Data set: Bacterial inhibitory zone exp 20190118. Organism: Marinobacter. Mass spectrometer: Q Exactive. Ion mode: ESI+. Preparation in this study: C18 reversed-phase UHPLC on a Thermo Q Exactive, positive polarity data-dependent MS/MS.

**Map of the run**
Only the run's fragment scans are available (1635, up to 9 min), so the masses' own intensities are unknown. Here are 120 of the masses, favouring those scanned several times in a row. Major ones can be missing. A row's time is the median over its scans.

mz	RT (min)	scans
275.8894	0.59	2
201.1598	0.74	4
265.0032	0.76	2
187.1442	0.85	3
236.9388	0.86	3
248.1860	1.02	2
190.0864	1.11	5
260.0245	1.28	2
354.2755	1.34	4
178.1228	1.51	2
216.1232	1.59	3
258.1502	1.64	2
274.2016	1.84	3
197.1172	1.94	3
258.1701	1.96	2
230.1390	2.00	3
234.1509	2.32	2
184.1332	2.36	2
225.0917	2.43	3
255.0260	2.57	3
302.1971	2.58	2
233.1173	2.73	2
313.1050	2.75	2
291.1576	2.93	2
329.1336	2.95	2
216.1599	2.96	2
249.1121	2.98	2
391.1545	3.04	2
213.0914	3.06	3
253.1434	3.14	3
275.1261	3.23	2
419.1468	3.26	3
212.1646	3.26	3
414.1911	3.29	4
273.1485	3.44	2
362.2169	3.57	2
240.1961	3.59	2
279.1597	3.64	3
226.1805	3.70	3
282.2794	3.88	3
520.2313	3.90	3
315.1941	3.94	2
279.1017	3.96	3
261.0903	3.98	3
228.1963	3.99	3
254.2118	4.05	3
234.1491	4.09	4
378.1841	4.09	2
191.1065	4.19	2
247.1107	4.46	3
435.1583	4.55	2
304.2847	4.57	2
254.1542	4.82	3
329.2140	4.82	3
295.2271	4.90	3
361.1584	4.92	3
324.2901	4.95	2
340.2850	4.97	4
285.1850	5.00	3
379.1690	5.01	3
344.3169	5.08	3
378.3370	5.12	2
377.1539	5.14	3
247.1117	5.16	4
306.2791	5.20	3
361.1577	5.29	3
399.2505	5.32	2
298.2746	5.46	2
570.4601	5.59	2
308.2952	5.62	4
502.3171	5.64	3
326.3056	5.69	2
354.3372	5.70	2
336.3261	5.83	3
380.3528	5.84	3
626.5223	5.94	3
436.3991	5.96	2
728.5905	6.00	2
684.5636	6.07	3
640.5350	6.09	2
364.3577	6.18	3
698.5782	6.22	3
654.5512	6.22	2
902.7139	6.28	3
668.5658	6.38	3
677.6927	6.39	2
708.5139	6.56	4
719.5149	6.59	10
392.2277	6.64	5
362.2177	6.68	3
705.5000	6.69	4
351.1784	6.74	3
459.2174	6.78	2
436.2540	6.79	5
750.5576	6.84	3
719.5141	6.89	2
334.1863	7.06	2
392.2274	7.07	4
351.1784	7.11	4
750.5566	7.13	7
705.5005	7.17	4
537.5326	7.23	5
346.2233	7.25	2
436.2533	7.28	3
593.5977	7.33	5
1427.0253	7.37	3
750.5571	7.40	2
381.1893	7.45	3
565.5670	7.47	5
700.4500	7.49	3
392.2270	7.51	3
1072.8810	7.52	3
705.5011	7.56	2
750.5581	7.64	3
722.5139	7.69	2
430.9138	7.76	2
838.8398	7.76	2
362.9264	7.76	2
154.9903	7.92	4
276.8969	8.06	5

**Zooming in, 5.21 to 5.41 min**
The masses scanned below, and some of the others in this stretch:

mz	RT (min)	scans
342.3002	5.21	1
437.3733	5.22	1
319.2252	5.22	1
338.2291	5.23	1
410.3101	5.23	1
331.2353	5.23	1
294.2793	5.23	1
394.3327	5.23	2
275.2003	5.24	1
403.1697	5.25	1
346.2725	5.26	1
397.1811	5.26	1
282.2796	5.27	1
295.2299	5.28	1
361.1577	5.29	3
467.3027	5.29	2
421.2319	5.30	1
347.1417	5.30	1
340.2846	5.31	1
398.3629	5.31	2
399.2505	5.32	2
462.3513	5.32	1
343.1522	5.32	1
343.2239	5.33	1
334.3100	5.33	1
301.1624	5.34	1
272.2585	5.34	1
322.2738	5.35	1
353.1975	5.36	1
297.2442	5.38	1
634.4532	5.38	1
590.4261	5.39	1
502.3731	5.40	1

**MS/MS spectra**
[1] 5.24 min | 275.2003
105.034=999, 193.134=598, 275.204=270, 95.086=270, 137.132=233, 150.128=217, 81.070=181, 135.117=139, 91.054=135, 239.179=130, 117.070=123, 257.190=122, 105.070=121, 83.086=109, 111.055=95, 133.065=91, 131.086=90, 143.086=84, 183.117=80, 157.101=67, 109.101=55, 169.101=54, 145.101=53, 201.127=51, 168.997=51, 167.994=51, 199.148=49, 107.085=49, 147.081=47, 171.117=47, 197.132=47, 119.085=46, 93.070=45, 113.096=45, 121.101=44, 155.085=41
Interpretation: Composition C18H27O2+; not identified further. Estimated probability 0.99.
Peak formulas, by exact mass: 81.070 C6H9+ (loss of C12H18O2); 83.086 C6H11+ (loss of C12H16O2); 91.054 C7H7+ (loss of C11H20O2); 93.070 C7H9+ (loss of C11H18O2); 95.086 C7H11+ (loss of C11H16O2); 105.034 C7H5O+ (loss of C11H22O); 105.070 C8H9+ (loss of C10H18O2); 107.085 C8H11+ (loss of C10H16O2); 109.101 C8H13+ (loss of C10H14O2); 113.096 C7H13O+ (loss of C11H14O); 117.070 C9H9+ (loss of C9H18O2); 119.085 C9H11+ (loss of C9H16O2); 121.101 C9H13+ (loss of C9H14O2); 131.086 C10H11+ (loss of C8H16O2); 133.065 C9H9O+ (loss of C9H18O); 135.117 C10H15+ (loss of C8H12O2); 137.132 C10H17+ (loss of C8H10O2); 143.086 C11H11+ (loss of C7H16O2); 145.101 C11H13+ (loss of C7H14O2); 147.081 C10H11O+ (loss of C8H16O); 157.101 C12H13+ (loss of C6H14O2); 171.117 C13H15+ (loss of C5H12O2); 197.132 C15H17+; 199.148 C15H19+ (loss of C3H8O2); 201.127 C14H17O+ (loss of C4H10O); 239.179 C18H23+ (loss of 2 H2O); 257.190 C18H25O+ (loss of H2O); 275.204 C18H27O2+ precursor

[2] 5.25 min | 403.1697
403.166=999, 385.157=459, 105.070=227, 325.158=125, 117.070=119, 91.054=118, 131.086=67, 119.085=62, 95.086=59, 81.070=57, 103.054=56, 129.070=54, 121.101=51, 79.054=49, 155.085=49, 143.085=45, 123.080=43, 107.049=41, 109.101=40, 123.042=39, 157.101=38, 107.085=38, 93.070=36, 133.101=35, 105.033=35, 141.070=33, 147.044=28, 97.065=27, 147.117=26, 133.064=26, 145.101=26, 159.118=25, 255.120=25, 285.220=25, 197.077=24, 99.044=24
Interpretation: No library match. Ranked ion formulas (unconfirmed): C21H27N2O4S+ 0.25. By mass alone: 159.118 C12H15+, 157.101 C12H13+, 155.085 C12H11+, 147.117 C11H15+, 145.101 C11H13+, 143.085 C11H11+, 141.070 C11H9+, 133.101 C10H13+, 131.086 C10H11+, 129.070 C10H9+, 121.101 C9H13+, 119.085 C9H11+, 117.070 C9H9+, 109.101 C8H13+, 107.085 C8H11+, 105.070 C8H9+, 103.054 C8H7+, 95.086 C7H11+, 93.070 C7H9+, 91.054 C7H7+, 81.070 C6H9+, 79.054 C6H7+. Often a marker: 91.054 (benzyl or tropylium); isomers are possible.

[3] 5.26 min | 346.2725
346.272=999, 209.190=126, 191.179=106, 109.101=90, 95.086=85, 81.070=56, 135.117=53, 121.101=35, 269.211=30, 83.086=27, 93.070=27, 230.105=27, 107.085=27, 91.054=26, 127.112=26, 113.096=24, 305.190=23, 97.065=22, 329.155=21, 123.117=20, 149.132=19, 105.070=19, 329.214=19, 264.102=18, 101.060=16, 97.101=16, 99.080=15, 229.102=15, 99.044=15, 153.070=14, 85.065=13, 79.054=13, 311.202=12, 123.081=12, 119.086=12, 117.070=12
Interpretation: Ion formula probably C20H37NNaO2+. Another ion of the same compound would help confirm this. Estimated probability 0.82.
Peak formulas, by exact mass: 79.054 C6H7+; 81.070 C6H9+; 83.086 C6H11+; 85.065 C5H9O+; 91.054 C7H7+; 93.070 C7H9+; 95.086 C7H11+; 97.065 C6H9O+; 97.101 C7H13+; 99.044 C5H7O2+; 99.080 C6H11O+; 101.060 C5H9O2+; 105.070 C8H9+; 107.085 C8H11+; 109.101 C8H13+; 113.096 C7H13O+; 117.070 C9H9+; 119.086 C9H11+; 121.101 C9H13+; 123.081 C8H11O+; 123.117 C9H15+; 127.112 C8H15O+; 135.117 C10H15+; 149.132 C11H17+ (loss of C9H20NNaO2); 191.179 C14H23+ (loss of C6H14NNaO2); 209.190 C14H25O+ (loss of C6H12NNaO); 346.272 C20H37NNaO2+ precursor

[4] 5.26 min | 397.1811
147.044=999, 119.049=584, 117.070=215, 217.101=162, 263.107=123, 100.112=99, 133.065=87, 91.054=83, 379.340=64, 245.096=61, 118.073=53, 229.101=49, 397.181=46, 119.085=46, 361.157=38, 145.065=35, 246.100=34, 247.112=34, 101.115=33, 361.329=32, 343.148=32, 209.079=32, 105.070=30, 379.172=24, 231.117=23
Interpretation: Ion formula probably C18H30NaO8+. A better scan would help confirm this. Estimated probability 0.65.
Peak formulas, by exact mass: 91.054 C7H7+; 117.070 C9H9+; 119.049 C8H7O+; 119.085 C9H11+; 133.065 C9H9O+; 147.044 C9H7O2+; 217.101 C17H13+; 397.181 C18H30NaO8+ precursor

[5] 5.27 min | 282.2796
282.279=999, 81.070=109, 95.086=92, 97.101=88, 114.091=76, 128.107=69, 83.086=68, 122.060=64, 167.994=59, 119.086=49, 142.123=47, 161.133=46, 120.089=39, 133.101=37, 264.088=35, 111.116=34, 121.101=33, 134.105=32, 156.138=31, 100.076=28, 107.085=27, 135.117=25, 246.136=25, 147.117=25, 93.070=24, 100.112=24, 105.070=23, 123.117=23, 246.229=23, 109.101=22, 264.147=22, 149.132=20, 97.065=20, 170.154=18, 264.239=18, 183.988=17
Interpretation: C18H36NO+; most likely C18H35NO as [M+H]+. No structure assigned. Estimated probability 0.83.
Peak formulas, by exact mass: 81.070 C6H9+; 83.086 C6H11+ (loss of C12H25NO); 93.070 C7H9+; 95.086 C7H11+ (loss of C11H25NO); 97.065 C6H9O+ (loss of C12H27N); 97.101 C7H13+ (loss of C11H23NO); 100.076 C5H10NO+ (loss of C13H26); 100.112 C6H14N+ (loss of C12H22O); 105.070 C8H9+; 107.085 C8H11+; 109.101 C8H13+ (loss of C10H23NO); 111.116 C8H15+ (loss of C10H21NO); 114.091 C6H12NO+ (loss of C12H24); 119.086 C9H11+; 121.101 C9H13+; 123.117 C9H15+ (loss of C9H21NO); 128.107 C7H14NO+ (loss of C11H22); 133.101 C10H13+; 135.117 C10H15+; 142.123 C8H16NO+ (loss of C10H20); 147.117 C11H15+; 149.132 C11H17+; 156.138 C9H18NO+ (loss of C9H18); 170.154 C10H20NO+ (loss of C8H16); 282.279 C18H36NO+ precursor

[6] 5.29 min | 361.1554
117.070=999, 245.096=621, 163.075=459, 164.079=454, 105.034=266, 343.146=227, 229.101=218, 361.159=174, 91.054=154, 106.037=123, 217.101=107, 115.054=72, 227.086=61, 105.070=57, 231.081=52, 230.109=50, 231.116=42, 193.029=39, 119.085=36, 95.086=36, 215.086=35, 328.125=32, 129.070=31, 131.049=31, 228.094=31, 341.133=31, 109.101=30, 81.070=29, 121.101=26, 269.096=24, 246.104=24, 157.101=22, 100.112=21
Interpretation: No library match. Ranked ion formulas (unconfirmed): C22H21N2O3+ 0.58; C19H22FN2O4+ 0.12. If right, neutral C22H20N2O3, [M+H]+. Under C22H21N2O3+: assigned product ions: 343.146 C22H19N2O2+, 245.096 C18H13O+, 231.116 C18H15+, 231.081 C17H11O+, 229.101 C18H13+, 227.086 C18H11+, 217.101 C17H13+, 163.075 C10H11O2+, 117.070 C9H9+, 115.054 C9H7+, 105.070 C8H9+, 105.034 C7H5O+, 91.054 C7H7+. Mass differences fit H2O to 343.146.

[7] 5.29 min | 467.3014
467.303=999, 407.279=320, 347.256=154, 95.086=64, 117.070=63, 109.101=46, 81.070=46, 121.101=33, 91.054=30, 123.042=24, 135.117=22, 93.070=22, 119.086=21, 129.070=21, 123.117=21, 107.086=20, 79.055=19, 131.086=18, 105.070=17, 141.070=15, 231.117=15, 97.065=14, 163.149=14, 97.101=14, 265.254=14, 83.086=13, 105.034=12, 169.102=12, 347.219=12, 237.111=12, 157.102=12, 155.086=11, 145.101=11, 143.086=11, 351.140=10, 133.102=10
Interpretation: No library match. Ranked ion formulas (unconfirmed): C27H39N4O3+ 0.21. Mass differences fit C2H4O2 to 407.279. By mass alone: 135.117 C10H15+, 131.086 C10H11+, 129.070 C10H9+, 123.117 C9H15+, 121.101 C9H13+, 119.086 C9H11+, 117.070 C9H9+, 109.101 C8H13+, 107.086 C8H11+, 105.070 C8H9+, 95.086 C7H11+, 93.070 C7H9+, 91.054 C7H7+, 81.070 C6H9+, 79.055 C6H7+.

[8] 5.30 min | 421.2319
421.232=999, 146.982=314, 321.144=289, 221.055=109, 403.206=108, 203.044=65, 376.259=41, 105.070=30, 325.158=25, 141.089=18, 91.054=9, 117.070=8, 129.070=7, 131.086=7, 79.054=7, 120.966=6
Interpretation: C18H39O7P, seen as [M+Na]+. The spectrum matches Tri(butoxyethyl)phosphate, CCCCOCCOP(=O)(OCCOCCCC)OCCOCCCC (MSI level 2). No standard was run, so an isomer is possible.
Peak formulas, by exact mass: 141.089 C6H14NaO2+; 146.982 C2H5NaO4P+; 203.044 C6H13NaO4P+; 221.055 C6H15NaO5P+; 321.144 C12H27NaO6P+ (loss of C6H12O); 421.232 C18H39NaO7P+ precursor

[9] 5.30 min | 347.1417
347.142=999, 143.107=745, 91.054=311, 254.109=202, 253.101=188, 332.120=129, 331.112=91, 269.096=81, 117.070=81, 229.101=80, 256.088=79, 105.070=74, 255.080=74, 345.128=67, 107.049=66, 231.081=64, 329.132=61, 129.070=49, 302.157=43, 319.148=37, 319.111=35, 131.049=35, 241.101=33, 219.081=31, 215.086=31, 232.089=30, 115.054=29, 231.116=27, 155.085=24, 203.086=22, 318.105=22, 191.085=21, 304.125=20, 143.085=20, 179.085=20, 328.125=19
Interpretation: Ion formula probably C18H23N2O3S+. Estimated probability 0.56.
Peak formulas, by exact mass: 91.054 C7H7+; 105.070 C8H9+; 107.049 C7H7O+; 117.070 C9H9+; 129.070 C10H9+; 131.049 C9H7O+; 143.107 C8H15O2+; 229.101 C10H17N2O2S+ (loss of C8H6O); 241.101 C11H17N2O2S+ (loss of C7H6O); 253.101 C12H17N2O2S+ (loss of C6H6O); 254.109 C12H18N2O2S+•; 255.080 C11H15N2O3S+ (loss of C7H8); 256.088 C11H16N2O3S+•; 269.096 C12H17N2O3S+ (loss of C6H6); 319.111 C16H19N2O3S+ (loss of C2H4); 319.148 C17H23N2O2S+ (loss of CO); 329.132 C18H21N2O2S+ (loss of H2O); 331.112 C17H19N2O3S+ (loss of CH4); 332.120 C17H20N2O3S+•; 347.142 C18H23N2O3S+ precursor

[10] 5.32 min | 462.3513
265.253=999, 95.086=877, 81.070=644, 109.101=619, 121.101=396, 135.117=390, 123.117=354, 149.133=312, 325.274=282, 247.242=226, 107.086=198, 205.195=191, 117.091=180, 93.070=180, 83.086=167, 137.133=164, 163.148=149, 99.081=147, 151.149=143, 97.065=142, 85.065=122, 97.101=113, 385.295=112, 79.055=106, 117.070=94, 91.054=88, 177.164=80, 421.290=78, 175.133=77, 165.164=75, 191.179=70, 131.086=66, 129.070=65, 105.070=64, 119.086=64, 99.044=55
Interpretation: Ion formula probably C27H48N3OS+. Estimated probability 0.56.
Peak formulas, by exact mass: 79.055 C6H7+; 81.070 C6H9+; 83.086 C6H11+; 85.065 C5H9O+; 91.054 C7H7+; 93.070 C7H9+; 95.086 C7H11+; 97.065 C6H9O+; 97.101 C7H13+; 99.081 C6H11O+; 105.070 C8H9+; 107.086 C8H11+; 109.101 C8H13+; 117.070 C9H9+; 119.086 C9H11+; 121.101 C9H13+; 123.117 C9H15+; 129.070 C10H9+; 131.086 C10H11+; 135.117 C10H15+; 137.133 C10H17+; 149.133 C11H17+; 151.149 C11H19+; 163.148 C12H19+; 165.164 C12H21+; 177.164 C13H21+; 191.179 C14H23+; 205.195 C15H25+; 247.242 C18H31+; 265.253 C18H33O+ (loss of C9H15N3S); 385.295 C26H41S+ (loss of CH7N3O)

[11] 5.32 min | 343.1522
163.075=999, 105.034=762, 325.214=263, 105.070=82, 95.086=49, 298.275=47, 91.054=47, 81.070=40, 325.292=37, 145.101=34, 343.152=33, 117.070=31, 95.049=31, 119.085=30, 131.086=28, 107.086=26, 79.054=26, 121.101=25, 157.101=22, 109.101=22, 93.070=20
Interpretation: Composition C20H23O5+; not identified further. Estimated probability 0.99. Class: Benzene and substituted derivatives.
Peak formulas, by exact mass: 91.054 C7H7+; 95.086 C7H11+; 105.034 C7H5O+; 105.070 C8H9+; 163.075 C10H11O2+ (loss of C10H12O3); 343.152 C20H23O5+ precursor

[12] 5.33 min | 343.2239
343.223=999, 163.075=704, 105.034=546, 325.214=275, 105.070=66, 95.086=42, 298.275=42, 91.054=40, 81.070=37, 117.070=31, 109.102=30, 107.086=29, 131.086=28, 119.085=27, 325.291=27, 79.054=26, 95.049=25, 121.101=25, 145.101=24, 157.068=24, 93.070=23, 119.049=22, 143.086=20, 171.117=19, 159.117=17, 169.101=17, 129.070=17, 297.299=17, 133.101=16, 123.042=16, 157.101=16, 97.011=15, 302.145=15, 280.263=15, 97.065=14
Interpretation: [M+Na]+ of C20H32O3; best candidate, uncertain: Grindelic acid, CC1=CCC2C(C)(C)CCCC2(C)C12CCC(C)(CC(=O)O)O2. A better scan would help confirm this. Estimated probability 0.53.
Possible structures for C20H32O3 [M+Na]+ (probability): Grindelic acid, CC1=CCC2C(C)(C)CCCC2(C)C12CCC(C)(CC(=O)O)O2 (53%); not listed (47%)
Peak formulas, by exact mass: 81.070 C6H9+; 91.054 C7H7+; 95.086 C7H11+; 105.034 C7H5O+; 105.070 C8H9+; 107.086 C8H11+; 109.102 C8H13+; 117.070 C9H9+; 163.075 C10H11O2+ (loss of C10H21NaO); 325.214 C20H30NaO2+ (loss of H2O); 343.223 C20H32NaO3+ precursor

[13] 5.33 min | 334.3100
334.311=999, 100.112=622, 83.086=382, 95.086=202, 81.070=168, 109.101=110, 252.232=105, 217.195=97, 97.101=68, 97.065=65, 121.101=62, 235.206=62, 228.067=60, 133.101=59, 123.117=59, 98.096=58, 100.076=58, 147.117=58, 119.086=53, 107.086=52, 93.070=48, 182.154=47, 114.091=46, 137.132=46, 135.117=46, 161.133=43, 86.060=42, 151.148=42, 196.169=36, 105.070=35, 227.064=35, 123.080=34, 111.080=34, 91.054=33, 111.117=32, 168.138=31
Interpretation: Composition C22H40NO+; not identified further. Estimated probability 0.91.
Peak formulas, by exact mass: 81.070 C6H9+; 83.086 C6H11+; 86.060 C4H8NO+; 91.054 C7H7+; 93.070 C7H9+; 95.086 C7H11+; 97.065 C6H9O+; 97.101 C7H13+; 98.096 C6H12N+; 100.076 C5H10NO+; 100.112 C6H14N+; 105.070 C8H9+; 107.086 C8H11+; 109.101 C8H13+; 111.080 C7H11O+; 111.117 C8H15+; 114.091 C6H12NO+; 119.086 C9H11+; 121.101 C9H13+; 123.080 C8H11O+; 123.117 C9H15+; 133.101 C10H13+; 135.117 C10H15+ (loss of C12H25NO); 137.132 C10H17+ (loss of C12H23NO); 147.117 C11H15+ (loss of C11H25NO); 151.148 C11H19+ (loss of C11H21NO); 161.133 C12H17+ (loss of C10H23NO); 168.138 C10H18NO+ (loss of C12H22); 182.154 C11H20NO+ (loss of C11H20); 196.169 C12H22NO+ (loss of C10H18); 217.195 C16H25+ (loss of C6H15NO); 235.206 C16H27O+ (loss of C6H13N); 252.232 C16H30NO+ (loss of C6H10); 334.311 C22H40NO+ precursor

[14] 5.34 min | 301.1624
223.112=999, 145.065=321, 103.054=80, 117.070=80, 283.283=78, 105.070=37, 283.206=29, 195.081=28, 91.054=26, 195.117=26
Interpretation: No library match. Ranked ion formulas (unconfirmed): C19H25OS+ 0.36. By mass alone: 117.070 C9H9+, 103.054 C8H7+.

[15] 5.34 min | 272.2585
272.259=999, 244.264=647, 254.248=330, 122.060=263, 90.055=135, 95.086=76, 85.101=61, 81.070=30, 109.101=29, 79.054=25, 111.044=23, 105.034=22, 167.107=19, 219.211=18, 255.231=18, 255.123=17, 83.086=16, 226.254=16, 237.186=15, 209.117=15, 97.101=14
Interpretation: C16H34NO2+; most likely C16H33NO2 as [M+H]+. No structure assigned. Estimated probability 0.78.
Peak formulas, by exact mass: 81.070 C6H9+; 85.101 C6H13+ (loss of C10H21NO2); 90.055 C3H8NO2+ (loss of C13H26); 95.086 C7H11+; 109.101 C8H13+; 244.264 C15H34NO+ (loss of CO); 254.248 C16H32NO+ (loss of H2O); 272.259 C16H34NO2+ precursor

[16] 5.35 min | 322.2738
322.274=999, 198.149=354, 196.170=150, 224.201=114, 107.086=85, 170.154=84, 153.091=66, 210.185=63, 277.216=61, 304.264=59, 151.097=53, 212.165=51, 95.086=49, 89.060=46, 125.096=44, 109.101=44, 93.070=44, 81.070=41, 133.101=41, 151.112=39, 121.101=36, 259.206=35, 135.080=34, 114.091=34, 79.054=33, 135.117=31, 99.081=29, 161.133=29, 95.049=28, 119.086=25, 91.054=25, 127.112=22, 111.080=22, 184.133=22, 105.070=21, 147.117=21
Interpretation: Composition C20H36NO2+; not identified further. Estimated probability 1.00.
Peak formulas, by exact mass: 79.054 C6H7+; 81.070 C6H9+; 91.054 C7H7+; 93.070 C7H9+; 95.049 C6H7O+; 95.086 C7H11+; 99.081 C6H11O+; 105.070 C8H9+; 107.086 C8H11+; 109.101 C8H13+; 111.080 C7H11O+; 119.086 C9H11+; 121.101 C9H13+; 125.096 C8H13O+ (loss of C12H23NO); 127.112 C8H15O+ (loss of C12H21NO); 133.101 C10H13+ (loss of C10H23NO2); 135.080 C9H11O+ (loss of C11H25NO); 135.117 C10H15+ (loss of C10H21NO2); 147.117 C11H15+ (loss of C9H21NO2); 151.112 C10H15O+ (loss of C10H21NO); 153.091 C9H13O2+ (loss of C11H23N); 161.133 C12H17+ (loss of C8H19NO2); 170.154 C10H20NO+ (loss of C10H16O); 184.133 C10H18NO2+ (loss of C10H18); 196.170 C12H22NO+ (loss of C8H14O); 198.149 C11H20NO2+ (loss of C9H16); 210.185 C13H24NO+ (loss of C7H12O); 212.165 C12H22NO2+ (loss of C8H14); 224.201 C14H26NO+ (loss of C6H10O); 259.206 C18H27O+; 277.216 C18H29O2+ (loss of C2H7N); 304.264 C20H34NO+ (loss of H2O); 322.274 C20H36NO2+ precursor

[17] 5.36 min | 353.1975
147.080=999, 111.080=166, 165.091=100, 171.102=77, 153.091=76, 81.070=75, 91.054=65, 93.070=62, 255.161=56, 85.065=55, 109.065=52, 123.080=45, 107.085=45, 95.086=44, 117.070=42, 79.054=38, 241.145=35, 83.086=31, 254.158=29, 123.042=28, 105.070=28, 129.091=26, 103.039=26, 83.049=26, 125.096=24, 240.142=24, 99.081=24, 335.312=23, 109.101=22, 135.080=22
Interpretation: C19H29O6+; most likely C19H28O6 as [M+H]+. No structure assigned. Estimated probability 0.87.
Peak formulas, by exact mass: 81.070 C6H9+; 85.065 C5H9O+; 91.054 C7H7+; 93.070 C7H9+; 95.086 C7H11+; 107.085 C8H11+; 109.065 C7H9O+; 111.080 C7H11O+; 117.070 C9H9+; 123.080 C8H11O+; 147.080 C10H11O+; 153.091 C9H13O2+; 165.091 C10H13O2+ (loss of C9H16O4); 171.102 C9H15O3+ (loss of C10H14O3); 255.161 C14H23O4+ (loss of C5H6O2)

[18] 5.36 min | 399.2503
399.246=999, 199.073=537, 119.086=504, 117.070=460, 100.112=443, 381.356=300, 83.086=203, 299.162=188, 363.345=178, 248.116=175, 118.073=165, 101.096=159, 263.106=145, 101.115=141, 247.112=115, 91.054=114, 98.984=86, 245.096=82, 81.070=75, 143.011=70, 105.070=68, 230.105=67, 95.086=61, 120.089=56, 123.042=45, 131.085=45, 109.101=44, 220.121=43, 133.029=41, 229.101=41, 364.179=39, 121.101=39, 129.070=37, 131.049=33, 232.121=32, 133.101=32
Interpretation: Elutes with scan 8, and together they fit one molecule, C18H39O7P, as [M+Na]+ there and [M+H]+ here. Going by this scan only: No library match. No formula scored well. By mass alone: 133.101 C10H13+, 131.085 C10H11+, 129.070 C10H9+, 121.101 C9H13+, 119.086 C9H11+, 117.070 C9H9+, 109.101 C8H13+, 105.070 C8H9+, 101.096 C6H13O+, 100.112 C6H14N+, 95.086 C7H11+, 91.054 C7H7+, 83.086 C6H11+, 81.070 C6H9+. Often a marker: 91.054 (benzyl or tropylium); isomers are possible.

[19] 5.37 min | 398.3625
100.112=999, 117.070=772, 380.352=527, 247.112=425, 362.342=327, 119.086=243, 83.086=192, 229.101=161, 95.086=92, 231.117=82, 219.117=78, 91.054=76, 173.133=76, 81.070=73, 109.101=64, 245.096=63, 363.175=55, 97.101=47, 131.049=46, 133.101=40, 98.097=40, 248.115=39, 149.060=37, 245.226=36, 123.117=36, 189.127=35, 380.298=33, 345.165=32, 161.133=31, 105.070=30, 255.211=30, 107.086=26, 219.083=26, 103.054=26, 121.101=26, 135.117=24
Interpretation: C24H48NO3+; most likely C24H47NO3 as [M+H]+. No structure assigned. Estimated probability 0.97. Class: Fatty Acyls.
Peak formulas, by exact mass: 81.070 C6H9+; 83.086 C6H11+; 91.054 C7H7+; 95.086 C7H11+; 97.101 C7H13+; 98.097 C6H12N+; 100.112 C6H14N+; 109.101 C8H13+; 117.070 C9H9+; 119.086 C9H11+; 133.101 C10H13+; 173.133 C13H17+; 362.342 C24H44NO+ (loss of 2 H2O); 380.352 C24H46NO2+ (loss of H2O)

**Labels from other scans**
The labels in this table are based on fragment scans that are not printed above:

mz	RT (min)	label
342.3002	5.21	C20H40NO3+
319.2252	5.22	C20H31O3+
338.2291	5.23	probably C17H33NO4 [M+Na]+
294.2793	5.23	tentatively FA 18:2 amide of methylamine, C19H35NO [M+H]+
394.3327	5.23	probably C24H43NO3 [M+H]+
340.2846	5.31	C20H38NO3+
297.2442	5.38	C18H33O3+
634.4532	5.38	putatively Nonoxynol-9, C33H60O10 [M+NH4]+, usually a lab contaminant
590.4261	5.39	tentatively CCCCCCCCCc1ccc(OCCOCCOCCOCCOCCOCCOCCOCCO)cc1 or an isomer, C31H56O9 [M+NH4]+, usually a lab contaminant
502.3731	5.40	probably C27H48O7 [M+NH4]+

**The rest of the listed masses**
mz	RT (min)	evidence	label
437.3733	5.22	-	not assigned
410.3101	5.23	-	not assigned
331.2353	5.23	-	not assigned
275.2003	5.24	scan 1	C18H27O2+
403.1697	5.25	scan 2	not assigned
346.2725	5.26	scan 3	tentatively C20H37NNaO2+
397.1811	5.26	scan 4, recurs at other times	tentatively C18H30NaO8+ (perhaps background, or a peak's tail)
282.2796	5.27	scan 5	probably C18H35NO [M+H]+
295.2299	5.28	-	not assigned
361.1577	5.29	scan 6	not assigned
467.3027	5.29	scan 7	not assigned
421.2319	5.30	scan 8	putatively Tri(butoxyethyl)phosphate, C18H39O7P [M+Na]+, usually a lab contaminant
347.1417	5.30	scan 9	tentatively C18H23N2O3S+
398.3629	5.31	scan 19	probably C24H47NO3 [M+H]+
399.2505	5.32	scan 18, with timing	probably [M+H]+ of the molecule that gives 421.2319 (putatively Tri(butoxyethyl)phosphate), usually a lab contaminant
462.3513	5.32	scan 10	tentatively C27H48N3OS+
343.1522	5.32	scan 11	C20H23O5+
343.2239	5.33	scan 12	tentatively Grindelic acid, C20H32O3 [M+Na]+
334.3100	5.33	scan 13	C22H40NO+
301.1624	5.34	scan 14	not assigned
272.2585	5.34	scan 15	probably C16H33NO2 [M+H]+
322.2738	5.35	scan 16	C20H36NO2+
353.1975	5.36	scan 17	probably C19H28O6 [M+H]+

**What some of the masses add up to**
- At 5.30 min, 2 masses probably come from one molecule, putatively Tri(butoxyethyl)phosphate (C18H39O7P), usually a lab contaminant: 421.2319 [M+Na]+ and 399.2505 [M+H]+.